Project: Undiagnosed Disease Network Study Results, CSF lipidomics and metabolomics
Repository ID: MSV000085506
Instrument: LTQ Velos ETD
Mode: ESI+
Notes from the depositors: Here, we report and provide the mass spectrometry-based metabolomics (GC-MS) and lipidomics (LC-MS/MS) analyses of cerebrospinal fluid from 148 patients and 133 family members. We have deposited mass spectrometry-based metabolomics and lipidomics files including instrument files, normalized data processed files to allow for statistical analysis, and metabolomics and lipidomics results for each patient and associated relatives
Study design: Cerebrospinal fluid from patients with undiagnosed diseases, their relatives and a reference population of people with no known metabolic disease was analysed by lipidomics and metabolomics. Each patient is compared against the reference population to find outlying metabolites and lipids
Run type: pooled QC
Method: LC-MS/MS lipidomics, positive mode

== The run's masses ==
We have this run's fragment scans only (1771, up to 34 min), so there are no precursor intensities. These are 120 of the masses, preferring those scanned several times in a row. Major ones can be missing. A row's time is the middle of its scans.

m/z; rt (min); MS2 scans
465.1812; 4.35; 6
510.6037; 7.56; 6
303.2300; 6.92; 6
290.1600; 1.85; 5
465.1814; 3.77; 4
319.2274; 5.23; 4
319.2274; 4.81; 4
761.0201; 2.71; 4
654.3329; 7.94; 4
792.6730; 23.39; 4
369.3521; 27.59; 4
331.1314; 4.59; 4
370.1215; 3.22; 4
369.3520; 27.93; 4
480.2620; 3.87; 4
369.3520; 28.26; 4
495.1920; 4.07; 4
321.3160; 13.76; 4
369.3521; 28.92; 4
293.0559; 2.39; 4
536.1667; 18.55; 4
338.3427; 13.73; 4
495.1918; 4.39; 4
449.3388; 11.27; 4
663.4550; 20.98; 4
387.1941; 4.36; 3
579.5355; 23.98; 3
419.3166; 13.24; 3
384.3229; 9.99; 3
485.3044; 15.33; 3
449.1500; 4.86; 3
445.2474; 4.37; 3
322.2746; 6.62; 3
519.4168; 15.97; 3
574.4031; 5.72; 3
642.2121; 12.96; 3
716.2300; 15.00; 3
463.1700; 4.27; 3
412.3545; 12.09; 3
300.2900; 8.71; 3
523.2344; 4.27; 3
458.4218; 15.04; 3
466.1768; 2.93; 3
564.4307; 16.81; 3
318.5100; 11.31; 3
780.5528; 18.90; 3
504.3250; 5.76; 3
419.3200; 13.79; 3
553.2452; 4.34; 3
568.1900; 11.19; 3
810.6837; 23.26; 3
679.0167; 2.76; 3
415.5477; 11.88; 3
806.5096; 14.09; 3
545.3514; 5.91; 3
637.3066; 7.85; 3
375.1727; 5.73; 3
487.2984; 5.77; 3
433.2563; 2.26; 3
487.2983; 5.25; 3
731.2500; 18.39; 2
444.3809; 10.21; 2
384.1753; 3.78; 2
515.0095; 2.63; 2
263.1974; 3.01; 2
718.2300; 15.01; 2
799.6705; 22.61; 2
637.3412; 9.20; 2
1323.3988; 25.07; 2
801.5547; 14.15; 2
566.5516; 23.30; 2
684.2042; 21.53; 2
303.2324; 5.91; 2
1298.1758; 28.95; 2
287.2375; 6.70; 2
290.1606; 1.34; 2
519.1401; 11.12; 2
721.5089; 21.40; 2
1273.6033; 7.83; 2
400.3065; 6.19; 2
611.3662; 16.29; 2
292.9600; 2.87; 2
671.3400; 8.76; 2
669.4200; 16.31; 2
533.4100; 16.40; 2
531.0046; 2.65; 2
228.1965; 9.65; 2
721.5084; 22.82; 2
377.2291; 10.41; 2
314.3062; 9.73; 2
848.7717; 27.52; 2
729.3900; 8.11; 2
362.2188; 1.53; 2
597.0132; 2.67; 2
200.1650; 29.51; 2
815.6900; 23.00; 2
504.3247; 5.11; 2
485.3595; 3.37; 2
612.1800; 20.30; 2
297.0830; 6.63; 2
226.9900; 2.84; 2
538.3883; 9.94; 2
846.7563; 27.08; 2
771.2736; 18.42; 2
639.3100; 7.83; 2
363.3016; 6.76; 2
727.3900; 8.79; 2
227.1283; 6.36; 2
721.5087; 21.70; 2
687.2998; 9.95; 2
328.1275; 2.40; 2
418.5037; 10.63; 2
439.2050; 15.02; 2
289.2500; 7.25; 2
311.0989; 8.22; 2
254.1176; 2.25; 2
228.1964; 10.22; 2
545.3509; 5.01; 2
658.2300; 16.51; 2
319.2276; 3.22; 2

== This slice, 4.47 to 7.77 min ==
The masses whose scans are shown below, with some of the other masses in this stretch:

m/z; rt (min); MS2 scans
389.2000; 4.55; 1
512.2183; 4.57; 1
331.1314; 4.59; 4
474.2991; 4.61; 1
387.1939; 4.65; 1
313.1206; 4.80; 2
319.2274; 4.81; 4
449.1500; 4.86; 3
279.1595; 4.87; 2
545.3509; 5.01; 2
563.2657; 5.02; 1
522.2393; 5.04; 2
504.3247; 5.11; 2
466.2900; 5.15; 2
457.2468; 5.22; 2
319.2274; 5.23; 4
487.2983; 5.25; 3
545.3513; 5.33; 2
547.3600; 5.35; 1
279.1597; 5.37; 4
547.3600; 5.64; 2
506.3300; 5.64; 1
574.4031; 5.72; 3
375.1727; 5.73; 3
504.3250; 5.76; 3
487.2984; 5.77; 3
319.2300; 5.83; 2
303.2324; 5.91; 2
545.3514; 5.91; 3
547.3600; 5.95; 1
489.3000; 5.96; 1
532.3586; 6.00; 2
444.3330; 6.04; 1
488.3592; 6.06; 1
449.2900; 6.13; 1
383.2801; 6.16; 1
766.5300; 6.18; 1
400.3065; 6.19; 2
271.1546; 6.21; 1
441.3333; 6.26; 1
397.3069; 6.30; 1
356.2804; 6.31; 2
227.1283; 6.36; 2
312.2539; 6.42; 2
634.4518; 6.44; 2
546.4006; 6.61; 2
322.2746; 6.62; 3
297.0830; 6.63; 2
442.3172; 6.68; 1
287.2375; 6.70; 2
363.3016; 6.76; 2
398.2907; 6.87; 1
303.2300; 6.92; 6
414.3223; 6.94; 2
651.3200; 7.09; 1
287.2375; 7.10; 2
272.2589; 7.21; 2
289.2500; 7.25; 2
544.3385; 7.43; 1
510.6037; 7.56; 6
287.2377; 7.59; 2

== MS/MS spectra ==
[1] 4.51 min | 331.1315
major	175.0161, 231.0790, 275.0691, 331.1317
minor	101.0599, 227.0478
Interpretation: Best ion formula, uncertain: C15H24O6P+. Confidence 0.50.
Ranked candidates for C15H23O6P [M+H]+: 0.15 CCCCOP(=O)(OCC1(CO)COC1)Oc1ccccc1 (in silico); 0.85 other
Peak assignments: 331.1317 C15H24O6P+ precursor; 275.0691 C11H16O6P+ (loss of C4H8); 231.0790 C10H16O4P+; 227.0478 C10H12O4P+; 175.0161 C6H8O4P+; 101.0599 C5H9O2+

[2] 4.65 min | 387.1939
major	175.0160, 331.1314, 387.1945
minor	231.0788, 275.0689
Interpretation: Neutral losses: C4H8 to 331.1314. Candidate ion formulas, none certain: C19H32O6P+, score 0.52. Under C19H32O6P+: peaks explained: 331.1314 C15H24O6P+, 275.0689 C11H16O6P+, 231.0788 C10H16O4P+, 175.0160 C6H8O4P+. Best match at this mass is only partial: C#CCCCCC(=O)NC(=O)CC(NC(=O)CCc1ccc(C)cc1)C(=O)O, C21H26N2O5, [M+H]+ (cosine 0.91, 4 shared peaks).

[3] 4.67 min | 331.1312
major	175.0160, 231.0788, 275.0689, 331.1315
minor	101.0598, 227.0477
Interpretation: Best ion formula, uncertain: C15H24O6P+. Confidence 0.50.
Ranked candidates for C15H23O6P [M+H]+: 0.15 CCCCOP(=O)(OCC1(CO)COC1)Oc1ccccc1 (in silico); 0.85 other
Peak assignments: 331.1315 C15H24O6P+ precursor; 275.0689 C11H16O6P+ (loss of C4H8); 231.0788 C10H16O4P+; 227.0477 C10H12O4P+; 175.0160 C6H8O4P+; 101.0598 C5H9O2+

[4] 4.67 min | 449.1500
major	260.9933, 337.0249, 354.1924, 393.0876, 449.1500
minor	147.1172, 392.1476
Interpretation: Neutral losses: C4H8 to 393.0876. Small ions: 147.1172 C11H15+. No formula scored well. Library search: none.

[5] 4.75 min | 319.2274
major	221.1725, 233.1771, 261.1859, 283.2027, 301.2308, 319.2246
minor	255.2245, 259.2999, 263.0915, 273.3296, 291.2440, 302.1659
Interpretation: Best ion formula, uncertain: C20H31O3+. Much of the strong signal is not assigned to this ion.

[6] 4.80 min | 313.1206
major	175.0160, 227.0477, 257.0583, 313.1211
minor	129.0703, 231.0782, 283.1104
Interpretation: Neutral losses: C4H8 to 257.0583. Candidate ion formulas, none certain: C15H22O5P+, score 0.70; C20H18NaO2+, score 0.12. The first would be C15H21O5P as [M+H]+. Under C15H22O5P+: peaks explained: 283.1104 C14H20O4P+, 257.0583 C11H14O5P+, 231.0782 C10H16O4P+, 227.0477 C10H12O4P+, 175.0160 C6H8O4P+, 129.0703 C10H9+. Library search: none.

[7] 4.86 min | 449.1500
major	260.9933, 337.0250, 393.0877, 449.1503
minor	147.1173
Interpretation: Neutral losses: C4H8 to 393.0877. Small ions: 147.1173 C11H15+. Candidate ion formulas, none certain: C19H31O8P2+, score 0.45; C24H27NaO5P+, score 0.16. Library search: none.

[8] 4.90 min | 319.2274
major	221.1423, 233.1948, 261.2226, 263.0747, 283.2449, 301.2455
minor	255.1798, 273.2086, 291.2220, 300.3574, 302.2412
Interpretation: Best ion formula, uncertain: C20H31O3+. This scan alone may not settle the call. Much of the strong signal is not assigned to this ion.

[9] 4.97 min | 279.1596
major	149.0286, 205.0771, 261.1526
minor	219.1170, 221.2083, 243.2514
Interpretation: Ion formula C16H23O4+; adduct and structure open. This scan alone may not settle the call. Much of the strong signal is not assigned to this ion.

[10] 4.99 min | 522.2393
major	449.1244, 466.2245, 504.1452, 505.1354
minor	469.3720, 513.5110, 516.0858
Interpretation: Best ion formula, uncertain: C32H32N3O4+. This scan alone may not settle the call. Much of the strong signal is not assigned to this ion.

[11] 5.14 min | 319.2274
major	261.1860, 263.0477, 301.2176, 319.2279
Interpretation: Ion formula C20H31O3+; adduct and structure open. Confidence 1.00.
Peak assignments: 319.2279 C20H31O3+ precursor; 301.2176 C20H29O2+ (loss of H2O); 261.1860 C17H25O2+ (loss of C3H6O)

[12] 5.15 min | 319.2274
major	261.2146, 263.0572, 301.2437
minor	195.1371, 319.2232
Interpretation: Ion formula C20H31O3+; adduct and structure open. This scan alone may not settle the call. Much of the strong signal is not assigned to this ion.

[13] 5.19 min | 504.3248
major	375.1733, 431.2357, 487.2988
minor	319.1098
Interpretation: Best ion formula, uncertain: C29H47NO4P+. Confidence 0.59.
Ranked candidates for C29H43O4P [M+NH4]+: 0.47 CC(C)(C)c1cc2c(c(C(C)(C)C)c1)OP(=O)(O)Oc1c(cc(C(C)(C)C)cc1C(C)(C)C)C2; 0.53 other
Peak assignments: 487.2988 C29H44O4P+ (loss of NH3); 431.2357 C25H36O4P+ (loss of C4H11N); 375.1733 C21H28O4P+; 319.1098 C17H20O4P+

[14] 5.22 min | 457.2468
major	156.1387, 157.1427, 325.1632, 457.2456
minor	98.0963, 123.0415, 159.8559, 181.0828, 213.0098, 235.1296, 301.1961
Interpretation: Small ions: 156.1387 C9H18NO+, 98.0963 C6H12N+. No formula scored well. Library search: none.

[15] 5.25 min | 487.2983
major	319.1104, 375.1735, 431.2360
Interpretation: Tentatively CC(C)(C)c1cc2c(c(C(C)(C)C)c1)OP(=O)(O)Oc1c(cc(C(C)(C)C)cc1C(C)(C)C)C2 (C29H43O4P, [M+H]+). Confidence 0.54.
Ranked candidates for C29H43O4P [M+H]+: 0.54 CC(C)(C)c1cc2c(c(C(C)(C)C)c1)OP(=O)(O)Oc1c(cc(C(C)(C)C)cc1C(C)(C)C)C2; 0.04 CC(C)(C)c1ccc2c(C(C)(C)C)c1Cc1c(C(C)(C)C)ccc(c1C(C)(C)C)OP(=O)(O)O2; 0.04 COP1(=O)Oc2c(cc(C(C)(C)C)cc2C(C)(C)C)-c2cc(C(C)(C)C)cc(C(C)(C)C)c2O1; 0.04 CC(C)(C)c1cc2c(c(C(C)(C)C)c1)Cc1c(cc(C(C)(C)C)cc1C(C)(C)C)OP(=O)(O)O2; 0.34 other
Peak assignments: 431.2360 C25H36O4P+ (loss of C4H8); 375.1735 C21H28O4P+; 319.1104 C17H20O4P+

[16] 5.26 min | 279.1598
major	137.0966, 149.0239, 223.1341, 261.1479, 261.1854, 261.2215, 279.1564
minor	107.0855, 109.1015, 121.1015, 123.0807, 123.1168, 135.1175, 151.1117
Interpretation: Ion C16H23O4+, likely [M+H]+ of C16H22O4; structure open. Confidence 1.00.
Ranked candidates for C16H22O4 [M+H]+: 0.27 Dibutyl phthalate, CCCCOC(=O)c1ccccc1C(=O)OCCCC; 0.07 Diisobutyl phthalate, CC(C)COC(=O)c1ccccc1C(=O)OCC(C)C; 0.07 Octyl hydrogen phthalate, CCCCCCCCOC(=O)c1ccccc1C(=O)O; 0.06 MEHP, CCCCC(CC)COC(=O)c1ccccc1C(=O)O; 0.53 other
Peak assignments: 223.1341 C13H19O3+ (loss of C3H4O); 151.1117 C10H15O+; 149.0239 C8H5O3+; 137.0966 C9H13O+; 135.1175 C10H15+; 123.1168 C9H15+; 123.0807 C8H11O+; 121.1015 C9H13+; 109.1015 C8H13+; 107.0855 C8H11+

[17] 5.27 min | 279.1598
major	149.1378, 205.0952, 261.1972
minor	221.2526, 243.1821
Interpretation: Ion formula C16H23O4+; adduct and structure open. This scan alone may not settle the call. Much of the strong signal is not assigned to this ion.

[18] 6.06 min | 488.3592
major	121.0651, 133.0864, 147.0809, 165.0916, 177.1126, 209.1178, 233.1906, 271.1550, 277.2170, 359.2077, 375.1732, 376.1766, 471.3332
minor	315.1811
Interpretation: [M+NH4]+ of C26H46O7, probably CC(C)(C)CC(C)(C)c1ccc(OCCOCCOCCOCCOCCOCCO)cc1. Confidence 0.72. Class: Benzene and substituted derivatives.
Ranked candidates for C26H46O7 [M+NH4]+: 0.72 CC(C)(C)CC(C)(C)c1ccc(OCCOCCOCCOCCOCCOCCO)cc1; 0.28 other
Peak assignments: 471.3332 C26H47O7+ (loss of NH3); 359.2077 C18H31O7+ from *c1ccc(OCCOCCOCCOCCOCCOCCO)cc1; 315.1811 C16H27O6+; 271.1550 C14H23O5+; 233.1906 C16H25O+ from *CCOc1ccc(C(C)(C)CC(C)(C)C)cc1; 209.1178 C12H17O3+; 165.0916 C10H13O2+; 147.0809 C10H11O+; 121.0651 C8H9O+

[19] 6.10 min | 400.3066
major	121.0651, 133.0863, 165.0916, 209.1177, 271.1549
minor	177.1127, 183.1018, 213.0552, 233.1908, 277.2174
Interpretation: Ion formula C22H42NO5+; adduct and structure open. Confidence 1.00.
Peak assignments: 271.1549 C14H23O5+; 209.1177 C12H17O3+; 183.1018 C10H15O3+; 165.0916 C10H13O2+; 121.0651 C8H9O+

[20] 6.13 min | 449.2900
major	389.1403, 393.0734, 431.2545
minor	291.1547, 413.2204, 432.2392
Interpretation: Ion formula C24H42NaO6+; adduct and structure open. This ion alone may not settle the call.

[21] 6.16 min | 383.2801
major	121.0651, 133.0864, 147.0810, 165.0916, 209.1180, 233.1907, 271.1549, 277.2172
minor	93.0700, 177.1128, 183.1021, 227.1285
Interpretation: Ion formula C22H39O5+; adduct and structure open. Confidence 1.00.
Peak assignments: 277.2172 C18H29O2+; 271.1549 C14H23O5+; 233.1907 C16H25O+; 227.1285 C12H19O4+; 209.1180 C12H17O3+; 183.1021 C10H15O3+; 165.0916 C10H13O2+; 147.0810 C10H11O+; 121.0651 C8H9O+; 93.0700 C7H9+

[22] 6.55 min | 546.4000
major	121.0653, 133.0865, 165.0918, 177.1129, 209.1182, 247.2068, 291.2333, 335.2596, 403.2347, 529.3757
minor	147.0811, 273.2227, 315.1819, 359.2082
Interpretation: Tentatively CCCCCCCCCc1ccc(OCCOCCOCCOCCOCCOCCOCCO)cc1 or a related isomer (C29H52O8, [M+NH4]+). Confidence 0.51.
Ranked candidates for C29H52O8 [M+NH4]+: 0.21 CCCCCCCCCc1ccc(OCCOCCOCCOCCOCCOCCOCCO)cc1; 0.17 CCCCCCC(C)(C)c1ccc(OCCOCCOCCOCCOCCOCCOCCO)cc1; 0.62 other
Peak assignments: 529.3757 C29H53O8+ (loss of NH3); 403.2347 C20H35O8+; 359.2082 C18H31O7+; 315.1819 C16H27O6+; 291.2333 C19H31O2+; 273.2227 C19H29O+; 247.2068 C17H27O+; 209.1182 C12H17O3+; 165.0918 C10H13O2+; 147.0811 C10H11O+; 121.0653 C8H9O+

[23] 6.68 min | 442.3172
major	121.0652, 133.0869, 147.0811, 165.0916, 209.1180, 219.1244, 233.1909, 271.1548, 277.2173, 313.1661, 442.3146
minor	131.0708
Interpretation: Ion C24H44NO6+, likely [M+NH4]+ of C24H40O6; structure open. Confidence 0.97. Class: Benzene and substituted derivatives.
Peak assignments: 442.3146 C24H44NO6+ precursor; 313.1661 C16H25O6+; 277.2173 C18H29O2+; 271.1548 C14H23O5+; 233.1909 C16H25O+; 219.1244 C10H19O5+; 209.1180 C12H17O3+; 165.0916 C10H13O2+; 147.0811 C10H11O+; 131.0708 C6H11O3+; 121.0652 C8H9O+

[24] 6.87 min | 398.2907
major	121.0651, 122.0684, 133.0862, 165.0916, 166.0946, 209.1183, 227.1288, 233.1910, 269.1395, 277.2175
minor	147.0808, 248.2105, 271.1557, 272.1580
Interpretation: Ion formula C22H40NO5+; adduct and structure open. Confidence 0.99.
Peak assignments: 277.2175 C18H29O2+; 271.1557 C14H23O5+; 269.1395 C14H21O5+; 233.1910 C16H25O+; 227.1288 C12H19O4+; 209.1183 C12H17O3+; 165.0916 C10H13O2+; 147.0808 C10H11O+; 121.0651 C8H9O+

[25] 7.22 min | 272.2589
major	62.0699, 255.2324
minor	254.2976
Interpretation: Ion formula C16H34NO2+; adduct and structure open. Confidence 1.00.
Peak assignments: 255.2324 C16H31O2+ (loss of NH3)

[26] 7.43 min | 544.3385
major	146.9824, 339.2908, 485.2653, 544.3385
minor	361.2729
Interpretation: Ion C26H52NNaO7P+, likely [M+Na]+ of C26H52NO7P; structure open. Confidence 0.99.
Peak assignments: 544.3385 C26H52NNaO7P+ precursor; 485.2653 C23H43NaO7P+ (loss of C3H9N); 361.2729 C21H38NaO3+; 339.2908 C21H39O3+; 146.9824 C2H5NaO4P+

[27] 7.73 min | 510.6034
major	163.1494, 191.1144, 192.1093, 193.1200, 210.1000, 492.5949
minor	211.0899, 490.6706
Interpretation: Neutral losses: H2O to 492.5949. Small ions: 163.1494 C12H19+. No formula scored well. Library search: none.

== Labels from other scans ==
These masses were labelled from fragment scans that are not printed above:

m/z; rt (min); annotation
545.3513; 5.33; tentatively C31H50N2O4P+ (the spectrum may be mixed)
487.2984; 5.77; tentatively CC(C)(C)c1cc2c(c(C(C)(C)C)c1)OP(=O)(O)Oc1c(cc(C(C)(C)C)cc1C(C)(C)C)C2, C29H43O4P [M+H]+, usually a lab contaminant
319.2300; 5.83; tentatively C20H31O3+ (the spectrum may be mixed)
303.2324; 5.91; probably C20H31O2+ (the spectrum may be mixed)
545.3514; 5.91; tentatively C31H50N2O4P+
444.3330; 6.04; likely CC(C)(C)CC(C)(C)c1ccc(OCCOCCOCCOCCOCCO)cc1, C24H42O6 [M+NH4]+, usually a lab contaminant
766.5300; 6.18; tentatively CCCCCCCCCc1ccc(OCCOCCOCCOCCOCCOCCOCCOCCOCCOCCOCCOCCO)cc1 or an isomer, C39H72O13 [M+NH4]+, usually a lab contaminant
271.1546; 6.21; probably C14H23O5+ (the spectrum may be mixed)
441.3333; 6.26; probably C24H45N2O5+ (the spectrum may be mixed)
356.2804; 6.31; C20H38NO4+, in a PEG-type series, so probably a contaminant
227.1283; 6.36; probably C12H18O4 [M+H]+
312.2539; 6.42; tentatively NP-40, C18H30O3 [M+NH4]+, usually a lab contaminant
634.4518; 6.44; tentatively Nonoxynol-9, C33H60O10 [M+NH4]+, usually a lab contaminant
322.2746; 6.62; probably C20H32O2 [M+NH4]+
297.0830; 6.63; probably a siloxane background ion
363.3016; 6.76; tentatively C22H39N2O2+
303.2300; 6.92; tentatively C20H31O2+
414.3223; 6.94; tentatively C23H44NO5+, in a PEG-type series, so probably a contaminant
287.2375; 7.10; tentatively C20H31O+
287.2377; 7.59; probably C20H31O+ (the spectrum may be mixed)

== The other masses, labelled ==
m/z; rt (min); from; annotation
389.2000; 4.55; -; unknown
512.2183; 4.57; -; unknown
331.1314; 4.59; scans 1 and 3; tentatively C15H24O6P+
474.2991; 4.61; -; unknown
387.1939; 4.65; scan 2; unknown
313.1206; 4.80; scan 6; unknown
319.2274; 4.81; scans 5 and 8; tentatively C20H31O3+ (the spectrum may be mixed)
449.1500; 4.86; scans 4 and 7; unknown
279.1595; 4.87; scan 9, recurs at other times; probably C16H23O4+ (the spectrum may be mixed) (perhaps background, or a peak's tail)
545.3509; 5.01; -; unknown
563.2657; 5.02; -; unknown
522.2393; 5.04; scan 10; tentatively C32H32N3O4+ (the spectrum may be mixed)
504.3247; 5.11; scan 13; tentatively C29H47NO4P+
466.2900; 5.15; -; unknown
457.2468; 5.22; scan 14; unknown
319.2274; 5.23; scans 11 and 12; C20H31O3+
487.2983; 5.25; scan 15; tentatively CC(C)(C)c1cc2c(c(C(C)(C)C)c1)OP(=O)(O)Oc1c(cc(C(C)(C)C)cc1C(C)(C)C)C2, C29H43O4P [M+H]+, usually a lab contaminant
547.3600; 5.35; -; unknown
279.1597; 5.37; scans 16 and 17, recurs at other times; probably C16H22O4 [M+H]+ (perhaps background, or a peak's tail)
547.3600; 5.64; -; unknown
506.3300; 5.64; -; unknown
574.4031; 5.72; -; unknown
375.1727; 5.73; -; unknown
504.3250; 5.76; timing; probably [M+NH4]+ of the molecule that gives 487.2984 (C29H43O4P), usually a lab contaminant
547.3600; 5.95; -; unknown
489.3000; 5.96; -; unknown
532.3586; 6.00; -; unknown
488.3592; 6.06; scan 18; likely CC(C)(C)CC(C)(C)c1ccc(OCCOCCOCCOCCOCCOCCO)cc1, C26H46O7 [M+NH4]+, usually a lab contaminant
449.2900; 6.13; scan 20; probably C24H42NaO6+
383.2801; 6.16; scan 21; C22H39O5+
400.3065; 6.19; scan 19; C22H42NO5+, in a PEG-type series, so probably a contaminant
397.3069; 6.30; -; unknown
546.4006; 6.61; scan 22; tentatively CCCCCCCCCc1ccc(OCCOCCOCCOCCOCCOCCOCCO)cc1 or an isomer, C29H52O8 [M+NH4]+, usually a lab contaminant
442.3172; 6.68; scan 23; probably C24H40O6 [M+NH4]+
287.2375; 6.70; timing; probably [M+H-H2O]+ of the molecule that gives 322.2746 (C20H32O2)
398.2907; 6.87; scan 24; C22H40NO5+
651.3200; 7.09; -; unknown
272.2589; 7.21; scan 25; C16H34NO2+
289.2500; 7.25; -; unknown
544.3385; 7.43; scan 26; probably C26H52NO7P [M+Na]+
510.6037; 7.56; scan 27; unknown

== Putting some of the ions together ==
- At 5.77 min, 2 masses probably come from one molecule, tentatively CC(C)(C)c1cc2c(c(C(C)(C)C)c1)OP(=O)(O)Oc1c(cc(C(C)(C)C)cc1C(C)(C)C)C2 (C29H43O4P), usually a lab contaminant: 487.2984 [M+H]+ and 504.3250 [M+NH4]+.
- At 6.62 min, 2 masses probably come from one molecule, C20H32O2: 322.2746 [M+NH4]+ and 287.2375 [M+H-H2O]+.